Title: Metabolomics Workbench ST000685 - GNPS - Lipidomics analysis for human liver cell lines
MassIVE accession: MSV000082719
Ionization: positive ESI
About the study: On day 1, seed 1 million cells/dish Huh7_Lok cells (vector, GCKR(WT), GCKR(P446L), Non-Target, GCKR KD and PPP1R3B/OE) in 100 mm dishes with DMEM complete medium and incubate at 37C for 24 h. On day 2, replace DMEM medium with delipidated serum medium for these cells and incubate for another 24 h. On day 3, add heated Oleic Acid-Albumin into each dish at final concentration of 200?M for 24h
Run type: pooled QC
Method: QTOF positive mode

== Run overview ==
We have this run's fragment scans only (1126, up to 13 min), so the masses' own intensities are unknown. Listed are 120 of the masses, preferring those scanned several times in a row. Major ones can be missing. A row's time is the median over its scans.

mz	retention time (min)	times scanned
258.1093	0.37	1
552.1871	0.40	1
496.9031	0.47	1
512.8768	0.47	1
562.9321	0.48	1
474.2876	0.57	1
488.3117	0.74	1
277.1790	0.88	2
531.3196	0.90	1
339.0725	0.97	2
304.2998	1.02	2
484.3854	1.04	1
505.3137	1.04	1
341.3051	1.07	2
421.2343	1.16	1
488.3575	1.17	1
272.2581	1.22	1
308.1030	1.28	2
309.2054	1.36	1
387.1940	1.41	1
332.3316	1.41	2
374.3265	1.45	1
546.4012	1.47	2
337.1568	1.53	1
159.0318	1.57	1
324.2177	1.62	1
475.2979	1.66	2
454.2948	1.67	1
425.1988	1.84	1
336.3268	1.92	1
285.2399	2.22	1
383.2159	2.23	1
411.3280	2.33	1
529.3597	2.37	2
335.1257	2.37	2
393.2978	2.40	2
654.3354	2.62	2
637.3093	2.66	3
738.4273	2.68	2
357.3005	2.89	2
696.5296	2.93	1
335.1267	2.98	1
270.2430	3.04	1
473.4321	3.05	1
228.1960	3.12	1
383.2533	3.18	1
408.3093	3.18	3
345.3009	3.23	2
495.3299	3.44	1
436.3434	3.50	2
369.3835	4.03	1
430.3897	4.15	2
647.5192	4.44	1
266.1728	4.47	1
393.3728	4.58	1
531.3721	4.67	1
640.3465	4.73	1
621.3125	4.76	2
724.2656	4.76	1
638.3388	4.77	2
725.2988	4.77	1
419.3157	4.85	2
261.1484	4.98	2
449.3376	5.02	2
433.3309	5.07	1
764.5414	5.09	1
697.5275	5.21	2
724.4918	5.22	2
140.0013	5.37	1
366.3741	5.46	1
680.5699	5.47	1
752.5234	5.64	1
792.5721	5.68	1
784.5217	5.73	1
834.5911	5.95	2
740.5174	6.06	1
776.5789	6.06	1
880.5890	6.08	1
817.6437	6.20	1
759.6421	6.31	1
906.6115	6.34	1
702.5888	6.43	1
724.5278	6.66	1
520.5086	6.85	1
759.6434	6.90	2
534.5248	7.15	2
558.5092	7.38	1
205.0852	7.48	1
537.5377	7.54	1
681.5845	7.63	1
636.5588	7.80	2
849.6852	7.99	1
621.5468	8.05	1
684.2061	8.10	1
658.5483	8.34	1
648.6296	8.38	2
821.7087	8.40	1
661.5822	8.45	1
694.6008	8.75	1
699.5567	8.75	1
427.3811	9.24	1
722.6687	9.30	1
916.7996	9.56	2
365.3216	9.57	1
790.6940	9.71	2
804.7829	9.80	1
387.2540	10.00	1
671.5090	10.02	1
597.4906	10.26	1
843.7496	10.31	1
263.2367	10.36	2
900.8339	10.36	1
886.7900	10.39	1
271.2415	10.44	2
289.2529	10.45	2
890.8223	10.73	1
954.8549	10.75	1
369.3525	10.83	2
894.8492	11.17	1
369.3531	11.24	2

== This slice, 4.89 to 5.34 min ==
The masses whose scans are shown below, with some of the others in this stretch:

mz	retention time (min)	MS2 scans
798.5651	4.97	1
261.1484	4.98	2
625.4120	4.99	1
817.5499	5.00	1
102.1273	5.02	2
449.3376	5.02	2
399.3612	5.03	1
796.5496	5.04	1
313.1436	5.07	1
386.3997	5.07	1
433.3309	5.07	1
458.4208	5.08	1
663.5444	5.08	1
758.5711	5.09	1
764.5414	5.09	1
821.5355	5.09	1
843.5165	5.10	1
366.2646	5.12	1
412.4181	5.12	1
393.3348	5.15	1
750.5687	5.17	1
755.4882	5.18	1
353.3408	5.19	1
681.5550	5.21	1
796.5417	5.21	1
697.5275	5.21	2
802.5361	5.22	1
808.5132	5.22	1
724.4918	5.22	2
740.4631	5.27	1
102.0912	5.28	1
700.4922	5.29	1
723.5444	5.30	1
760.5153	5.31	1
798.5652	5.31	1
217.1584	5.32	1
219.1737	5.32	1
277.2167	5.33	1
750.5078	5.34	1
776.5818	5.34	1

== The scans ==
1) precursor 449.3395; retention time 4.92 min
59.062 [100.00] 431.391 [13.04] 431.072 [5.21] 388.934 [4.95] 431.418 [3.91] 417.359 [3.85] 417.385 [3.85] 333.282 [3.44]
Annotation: Tentative composition C29H46NaO2+. This ion alone may not settle the call.

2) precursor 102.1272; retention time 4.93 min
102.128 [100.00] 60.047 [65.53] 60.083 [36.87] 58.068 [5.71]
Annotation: Tentative composition C6H16N+.

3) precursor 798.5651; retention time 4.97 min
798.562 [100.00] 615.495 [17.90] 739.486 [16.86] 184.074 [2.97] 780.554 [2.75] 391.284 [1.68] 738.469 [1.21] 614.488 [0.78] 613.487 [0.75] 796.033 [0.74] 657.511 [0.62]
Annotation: Likely the lipid PC 34:1;O (C42H82NO9P, [M+Na]+). Confidence 0.82.
Annotated peaks:
- m/z 739.486 C39H73NaO9P+ (loss of C3H9N)
- m/z 780.554 C42H80NNaO8P+ (loss of H2O)
- m/z 798.562 precursor

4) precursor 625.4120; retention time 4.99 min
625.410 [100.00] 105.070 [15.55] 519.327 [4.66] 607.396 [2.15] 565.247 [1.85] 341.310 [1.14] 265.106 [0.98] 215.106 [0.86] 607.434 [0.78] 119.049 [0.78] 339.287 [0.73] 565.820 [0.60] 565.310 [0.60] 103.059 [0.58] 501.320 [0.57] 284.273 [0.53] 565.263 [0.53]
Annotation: Precursor loses H2O to 607.396. By mass alone: 105.070 C8H9+. Formula candidates: C38H57O7+, score 0.24.

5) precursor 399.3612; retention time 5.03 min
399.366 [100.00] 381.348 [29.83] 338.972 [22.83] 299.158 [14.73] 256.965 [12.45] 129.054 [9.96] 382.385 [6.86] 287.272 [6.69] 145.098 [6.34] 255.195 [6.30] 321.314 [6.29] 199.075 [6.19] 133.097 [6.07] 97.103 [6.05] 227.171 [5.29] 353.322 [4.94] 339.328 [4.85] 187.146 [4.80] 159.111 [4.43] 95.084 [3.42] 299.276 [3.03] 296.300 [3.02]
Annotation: Precursor loses H2O to 381.348, C6H6 to 321.314.

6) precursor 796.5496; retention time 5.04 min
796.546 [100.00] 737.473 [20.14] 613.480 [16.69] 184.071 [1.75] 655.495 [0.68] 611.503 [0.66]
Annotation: Likely the lipid PC 34:2;O (C42H80NO9P, [M+Na]+). This scan alone may not settle the call. Confidence 0.83.
Annotated peaks:
- m/z 737.473 C39H71NaO9P+ (loss of C3H9N)
- m/z 796.546 precursor

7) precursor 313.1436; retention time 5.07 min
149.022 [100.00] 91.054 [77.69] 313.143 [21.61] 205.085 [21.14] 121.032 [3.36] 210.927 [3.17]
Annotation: Likely Benzyl butyl phthalate, CCCCOC(=O)c1ccccc1C(=O)OCc1ccccc1 or a close isomer (C19H20O4, [M+H]+). Confidence 0.81. Likely class: Benzene and substituted derivatives.
Chance of each structure for C19H20O4 [M+H]+:
- Benzyl butyl phthalate, CCCCOC(=O)c1ccccc1C(=O)OCc1ccccc1 0.45
- other 0.55
Annotated peaks:
- m/z 91.054 C7H7+
- m/z 149.022 C8H5O3+ (loss of C11H16O)
- m/z 205.085 C12H13O3+ (loss of C7H8O)
- m/z 313.143 precursor

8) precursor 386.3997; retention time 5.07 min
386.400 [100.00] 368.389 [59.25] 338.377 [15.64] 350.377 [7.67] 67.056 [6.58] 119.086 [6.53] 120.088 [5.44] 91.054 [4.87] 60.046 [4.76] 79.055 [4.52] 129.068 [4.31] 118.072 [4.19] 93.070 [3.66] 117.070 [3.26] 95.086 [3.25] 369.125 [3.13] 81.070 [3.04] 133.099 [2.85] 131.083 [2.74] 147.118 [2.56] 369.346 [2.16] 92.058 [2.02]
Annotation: Tentative composition C24H52NO2+. Confidence 0.80.
Annotated peaks:
- m/z 67.056 C5H7+
- m/z 79.055 C6H7+
- m/z 81.070 C6H9+
- m/z 93.070 C7H9+
- m/z 95.086 C7H11+
- m/z 338.377 C23H48N+ (loss of CH4O2)
- m/z 350.377 C24H48N+ (loss of 2 H2O)
- m/z 368.389 C24H50NO+ (loss of H2O)
- m/z 386.400 precursor

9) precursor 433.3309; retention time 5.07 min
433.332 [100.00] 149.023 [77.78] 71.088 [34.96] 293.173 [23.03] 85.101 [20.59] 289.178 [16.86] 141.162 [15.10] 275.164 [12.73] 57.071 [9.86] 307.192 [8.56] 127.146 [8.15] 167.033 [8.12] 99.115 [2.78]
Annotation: Likely formula C27H44O4 ([M+H]+, ion C27H45O4+). Confidence 1.00.
Annotated peaks:
- m/z 57.071 C4H9+
- m/z 85.101 C6H13+
- m/z 141.162 C10H21+
- m/z 149.023 C8H5O3+
- m/z 167.033 C8H7O4+
- m/z 275.164 C17H23O3+ (loss of C10H22O)
- m/z 289.178 C18H25O3+ (loss of C9H20O)
- m/z 293.173 C17H25O4+ (loss of C10H20)
- m/z 307.192 C18H27O4+ (loss of C9H18)
- m/z 433.332 precursor

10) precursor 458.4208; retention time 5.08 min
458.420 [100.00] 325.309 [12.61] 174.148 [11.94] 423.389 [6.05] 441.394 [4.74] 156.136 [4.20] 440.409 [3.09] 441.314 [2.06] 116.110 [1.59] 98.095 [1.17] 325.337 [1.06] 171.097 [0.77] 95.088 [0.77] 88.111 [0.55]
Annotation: Tentative composition C27H56NO4+. Confidence 0.71.
Annotated peaks:
- m/z 88.111 C5H14N+
- m/z 98.095 C6H12N+
- m/z 156.136 C9H18NO+
- m/z 174.148 C9H20NO2+
- m/z 325.309 C21H41O2+ (loss of C6H15NO2)
- m/z 440.409 C27H54NO3+ (loss of H2O)
- m/z 441.394 C27H53O4+ (loss of NH3)
- m/z 458.420 precursor

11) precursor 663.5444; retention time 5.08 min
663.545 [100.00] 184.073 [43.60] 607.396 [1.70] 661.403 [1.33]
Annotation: Fragments are those of a sphingomyelin. Mass fits SM 31:0;O2, C36H75N2O6P, as [M+H]+.
Annotated peaks:
- m/z 184.073 C5H15NO4P+
- m/z 663.545 precursor

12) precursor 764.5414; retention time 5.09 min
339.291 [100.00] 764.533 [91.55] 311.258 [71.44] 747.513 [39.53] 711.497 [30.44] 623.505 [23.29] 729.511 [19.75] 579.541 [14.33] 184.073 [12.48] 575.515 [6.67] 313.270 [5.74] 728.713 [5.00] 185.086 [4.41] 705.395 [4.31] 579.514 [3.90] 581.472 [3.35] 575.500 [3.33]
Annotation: The ion is C40H79NO10P+. Confidence 1.00.
Annotated peaks:
- m/z 184.073 C5H15NO4P+
- m/z 311.258 C19H35O3+
- m/z 313.270 C19H37O3+
- m/z 575.515 C34H72O4P+ (loss of C6H7NO6)
- m/z 711.497 C40H72O8P+ (loss of 2 H2O + NH3)
- m/z 747.513 C40H76O10P+ (loss of NH3)
- m/z 764.533 precursor

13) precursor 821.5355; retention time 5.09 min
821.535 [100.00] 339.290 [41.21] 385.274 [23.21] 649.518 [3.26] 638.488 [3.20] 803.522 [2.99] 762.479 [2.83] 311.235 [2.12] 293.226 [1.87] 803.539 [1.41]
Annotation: Tentative composition C46H78O10P+.
Annotated peaks:
- m/z 293.226 C22H29+
- m/z 339.290 C21H39O3+
- m/z 803.522 C46H76O9P+ (loss of H2O)
- m/z 821.535 precursor

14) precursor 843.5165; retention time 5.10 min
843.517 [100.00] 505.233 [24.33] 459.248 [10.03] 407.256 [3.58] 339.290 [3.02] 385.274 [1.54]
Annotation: Likely formula C46H77O10P ([M+Na]+, ion C46H77NaO10P+). Confidence 0.98.
Annotated peaks:
- m/z 339.290 C21H39O3+
- m/z 385.274 C25H37O3+
- m/z 843.517 precursor

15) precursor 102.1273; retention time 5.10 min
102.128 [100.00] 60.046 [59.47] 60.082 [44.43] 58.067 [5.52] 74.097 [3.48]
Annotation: Tentative composition C6H16N+.

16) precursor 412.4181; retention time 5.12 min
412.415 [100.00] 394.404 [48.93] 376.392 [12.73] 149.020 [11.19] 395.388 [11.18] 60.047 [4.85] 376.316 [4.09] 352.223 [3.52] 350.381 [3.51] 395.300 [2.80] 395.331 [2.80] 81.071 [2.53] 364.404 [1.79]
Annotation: Likely formula C26H53NO2 ([M+H]+, ion C26H54NO2+). Confidence 0.94.
Chance of each structure for C26H53NO2 [M+H]+:
- C8 Ceramine (d18:1/8:0), CCCCCCCCCCCCCC=CC(O)C(CO)NCCCCCCCC 0.08
- 2-(2-hydroxyethylamino)tetracos-3-en-1-ol, CCCCCCCCCCCCCCCCCCCCC=CC(CO)NCCO 0.03
- other 0.89
Annotated peaks:
- m/z 376.392 C26H50N+ (loss of 2 H2O)
- m/z 394.404 C26H52NO+ (loss of H2O)
- m/z 395.388 C26H51O2+ (loss of NH3)
- m/z 412.415 precursor

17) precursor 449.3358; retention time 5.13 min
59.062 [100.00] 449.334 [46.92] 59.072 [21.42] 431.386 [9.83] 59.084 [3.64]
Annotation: Tentative composition C29H46NaO2+. This ion alone may not settle the call.

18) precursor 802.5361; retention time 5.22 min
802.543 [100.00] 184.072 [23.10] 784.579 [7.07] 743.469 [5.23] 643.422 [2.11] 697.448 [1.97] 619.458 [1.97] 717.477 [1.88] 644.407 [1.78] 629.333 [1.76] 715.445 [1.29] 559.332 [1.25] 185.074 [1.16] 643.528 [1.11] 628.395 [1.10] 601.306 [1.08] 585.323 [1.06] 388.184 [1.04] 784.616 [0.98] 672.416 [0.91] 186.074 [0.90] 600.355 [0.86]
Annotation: Tentative composition C46H77NO8P+. Confidence 0.64.
Annotated peaks:
- m/z 184.072 C5H15NO4P+
- m/z 559.332 C29H52O8P+
- m/z 628.395 C33H59NO8P+ (loss of C13H18)
- m/z 643.528 C41H71O5+ (loss of C5H6NO3P)
- m/z 644.407 C37H59NO6P+ (loss of C9H18O2)
- m/z 717.477 C42H70O7P+ (loss of C4H7NO)
- m/z 743.469 C43H68O8P+ (loss of C3H9N)
- m/z 802.543 precursor

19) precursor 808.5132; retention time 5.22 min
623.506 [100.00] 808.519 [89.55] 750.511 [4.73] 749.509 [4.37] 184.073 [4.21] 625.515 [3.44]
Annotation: Lipid: PS 38:6 (C44H74NO10P, [M+H]+). Only the total of carbons and double bonds is known.
Annotated peaks:
- m/z 749.509 C43H74O8P+ (loss of CHNO2)
- m/z 808.519 precursor

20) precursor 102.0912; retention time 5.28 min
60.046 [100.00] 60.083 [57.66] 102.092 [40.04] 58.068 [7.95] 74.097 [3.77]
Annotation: Tentative composition C5H12NO+.

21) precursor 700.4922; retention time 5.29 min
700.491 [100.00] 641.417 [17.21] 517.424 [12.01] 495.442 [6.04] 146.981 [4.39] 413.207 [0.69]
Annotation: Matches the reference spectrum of PC 28:0: C36H72NO8P, ion [M+Na]+.
Annotated peaks:
- m/z 146.981 C2H5NaO4P+
- m/z 413.207 C19H35NaO6P+
- m/z 641.417 C33H63NaO8P+ (loss of C3H9N)
- m/z 700.491 precursor

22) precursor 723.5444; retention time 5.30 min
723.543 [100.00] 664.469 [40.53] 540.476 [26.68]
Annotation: A weak lead: SM 34:2;O2, C39H77N2O6P, [M+Na]+. Confidence 0.55.
Annotated peaks:
- m/z 664.469 C36H68NNaO6P+ (loss of C3H9N)
- m/z 723.543 precursor

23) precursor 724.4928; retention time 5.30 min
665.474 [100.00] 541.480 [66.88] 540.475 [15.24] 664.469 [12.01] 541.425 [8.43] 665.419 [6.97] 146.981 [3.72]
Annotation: Tentative composition C38H72NNaO8P+. Confidence 0.69.
Annotated peaks:
- m/z 541.480 C33H65O5+ (loss of C5H7NNaO3P)
- m/z 665.419 C35H63NaO8P+ (loss of C3H9N)

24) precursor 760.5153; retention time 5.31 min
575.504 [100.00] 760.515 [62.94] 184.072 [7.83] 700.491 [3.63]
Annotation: Level 3: PS 34:2 | C40H74NO10P | [M+H]+.
Annotated peaks:
- m/z 575.504 C37H67O4+ (loss of C3H8NO6P)
- m/z 760.515 precursor

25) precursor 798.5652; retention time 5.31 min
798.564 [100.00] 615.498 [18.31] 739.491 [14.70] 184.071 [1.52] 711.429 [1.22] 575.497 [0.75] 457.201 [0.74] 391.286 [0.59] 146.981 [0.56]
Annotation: Likely the lipid PC 34:1;O (C42H82NO9P, [M+Na]+). Confidence 0.81.
Annotated peaks:
- m/z 739.491 C39H73NaO9P+ (loss of C3H9N)
- m/z 798.564 precursor

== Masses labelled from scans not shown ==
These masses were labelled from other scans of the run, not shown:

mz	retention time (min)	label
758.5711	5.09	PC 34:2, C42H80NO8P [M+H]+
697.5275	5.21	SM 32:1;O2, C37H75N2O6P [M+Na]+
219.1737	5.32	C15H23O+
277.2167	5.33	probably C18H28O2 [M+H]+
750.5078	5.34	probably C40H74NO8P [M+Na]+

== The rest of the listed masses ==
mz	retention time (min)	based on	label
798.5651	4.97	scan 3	likely PC 34:1;O, C42H82NO9P [M+Na]+
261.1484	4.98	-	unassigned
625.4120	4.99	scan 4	unassigned
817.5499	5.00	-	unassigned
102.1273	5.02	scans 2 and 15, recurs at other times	tentatively C6H16N+ (perhaps background, or a peak's tail)
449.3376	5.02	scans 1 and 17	tentatively C29H46NaO2+
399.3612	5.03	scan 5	unassigned
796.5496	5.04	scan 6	likely PC 34:2;O, C42H80NO9P [M+Na]+
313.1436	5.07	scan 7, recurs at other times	likely Benzyl butyl phthalate or an isomer, C19H20O4 [M+H]+, usually a lab contaminant (perhaps background, or a peak's tail)
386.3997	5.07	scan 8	tentatively C24H52NO2+
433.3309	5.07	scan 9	probably C27H44O4 [M+H]+
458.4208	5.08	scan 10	tentatively C27H56NO4+
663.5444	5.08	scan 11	SM 31:0;O2, C36H75N2O6P [M+H]+
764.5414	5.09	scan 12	C40H79NO10P+
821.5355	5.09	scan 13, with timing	probably [M+H]+ of the molecule that gives 843.5165 (C46H77O10P)
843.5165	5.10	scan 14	probably C46H77O10P [M+Na]+
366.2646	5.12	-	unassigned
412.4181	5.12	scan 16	probably C26H53NO2 [M+H]+
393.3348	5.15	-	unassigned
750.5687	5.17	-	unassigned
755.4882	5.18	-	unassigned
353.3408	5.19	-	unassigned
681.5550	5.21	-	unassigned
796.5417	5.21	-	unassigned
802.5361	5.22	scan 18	tentatively C46H77NO8P+
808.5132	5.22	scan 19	PS 38:6, C44H74NO10P [M+H]+
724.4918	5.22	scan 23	tentatively C38H72NNaO8P+
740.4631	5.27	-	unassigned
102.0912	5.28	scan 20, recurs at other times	tentatively C5H12NO+ (perhaps background, or a peak's tail)
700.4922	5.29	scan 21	putatively PC 28:0, C36H72NO8P [M+Na]+
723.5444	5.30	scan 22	tentatively SM 34:2;O2, C39H77N2O6P [M+Na]+
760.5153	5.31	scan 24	PS 34:2, C40H74NO10P [M+H]+
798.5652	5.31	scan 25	likely PC 34:1;O, C42H82NO9P [M+Na]+
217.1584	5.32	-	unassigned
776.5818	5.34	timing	probably [M+H]+ of the molecule that gives 798.5652 (likely PC 34:1;O)

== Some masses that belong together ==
- At 5.10 min, 2 masses probably come from one molecule, C46H77O10P: 843.5165 [M+Na]+ and 821.5355 [M+H]+.
- At 5.31 min, 2 masses probably come from one molecule, likely PC 34:1;O (C42H82NO9P): 798.5652 [M+Na]+ and 776.5818 [M+H]+.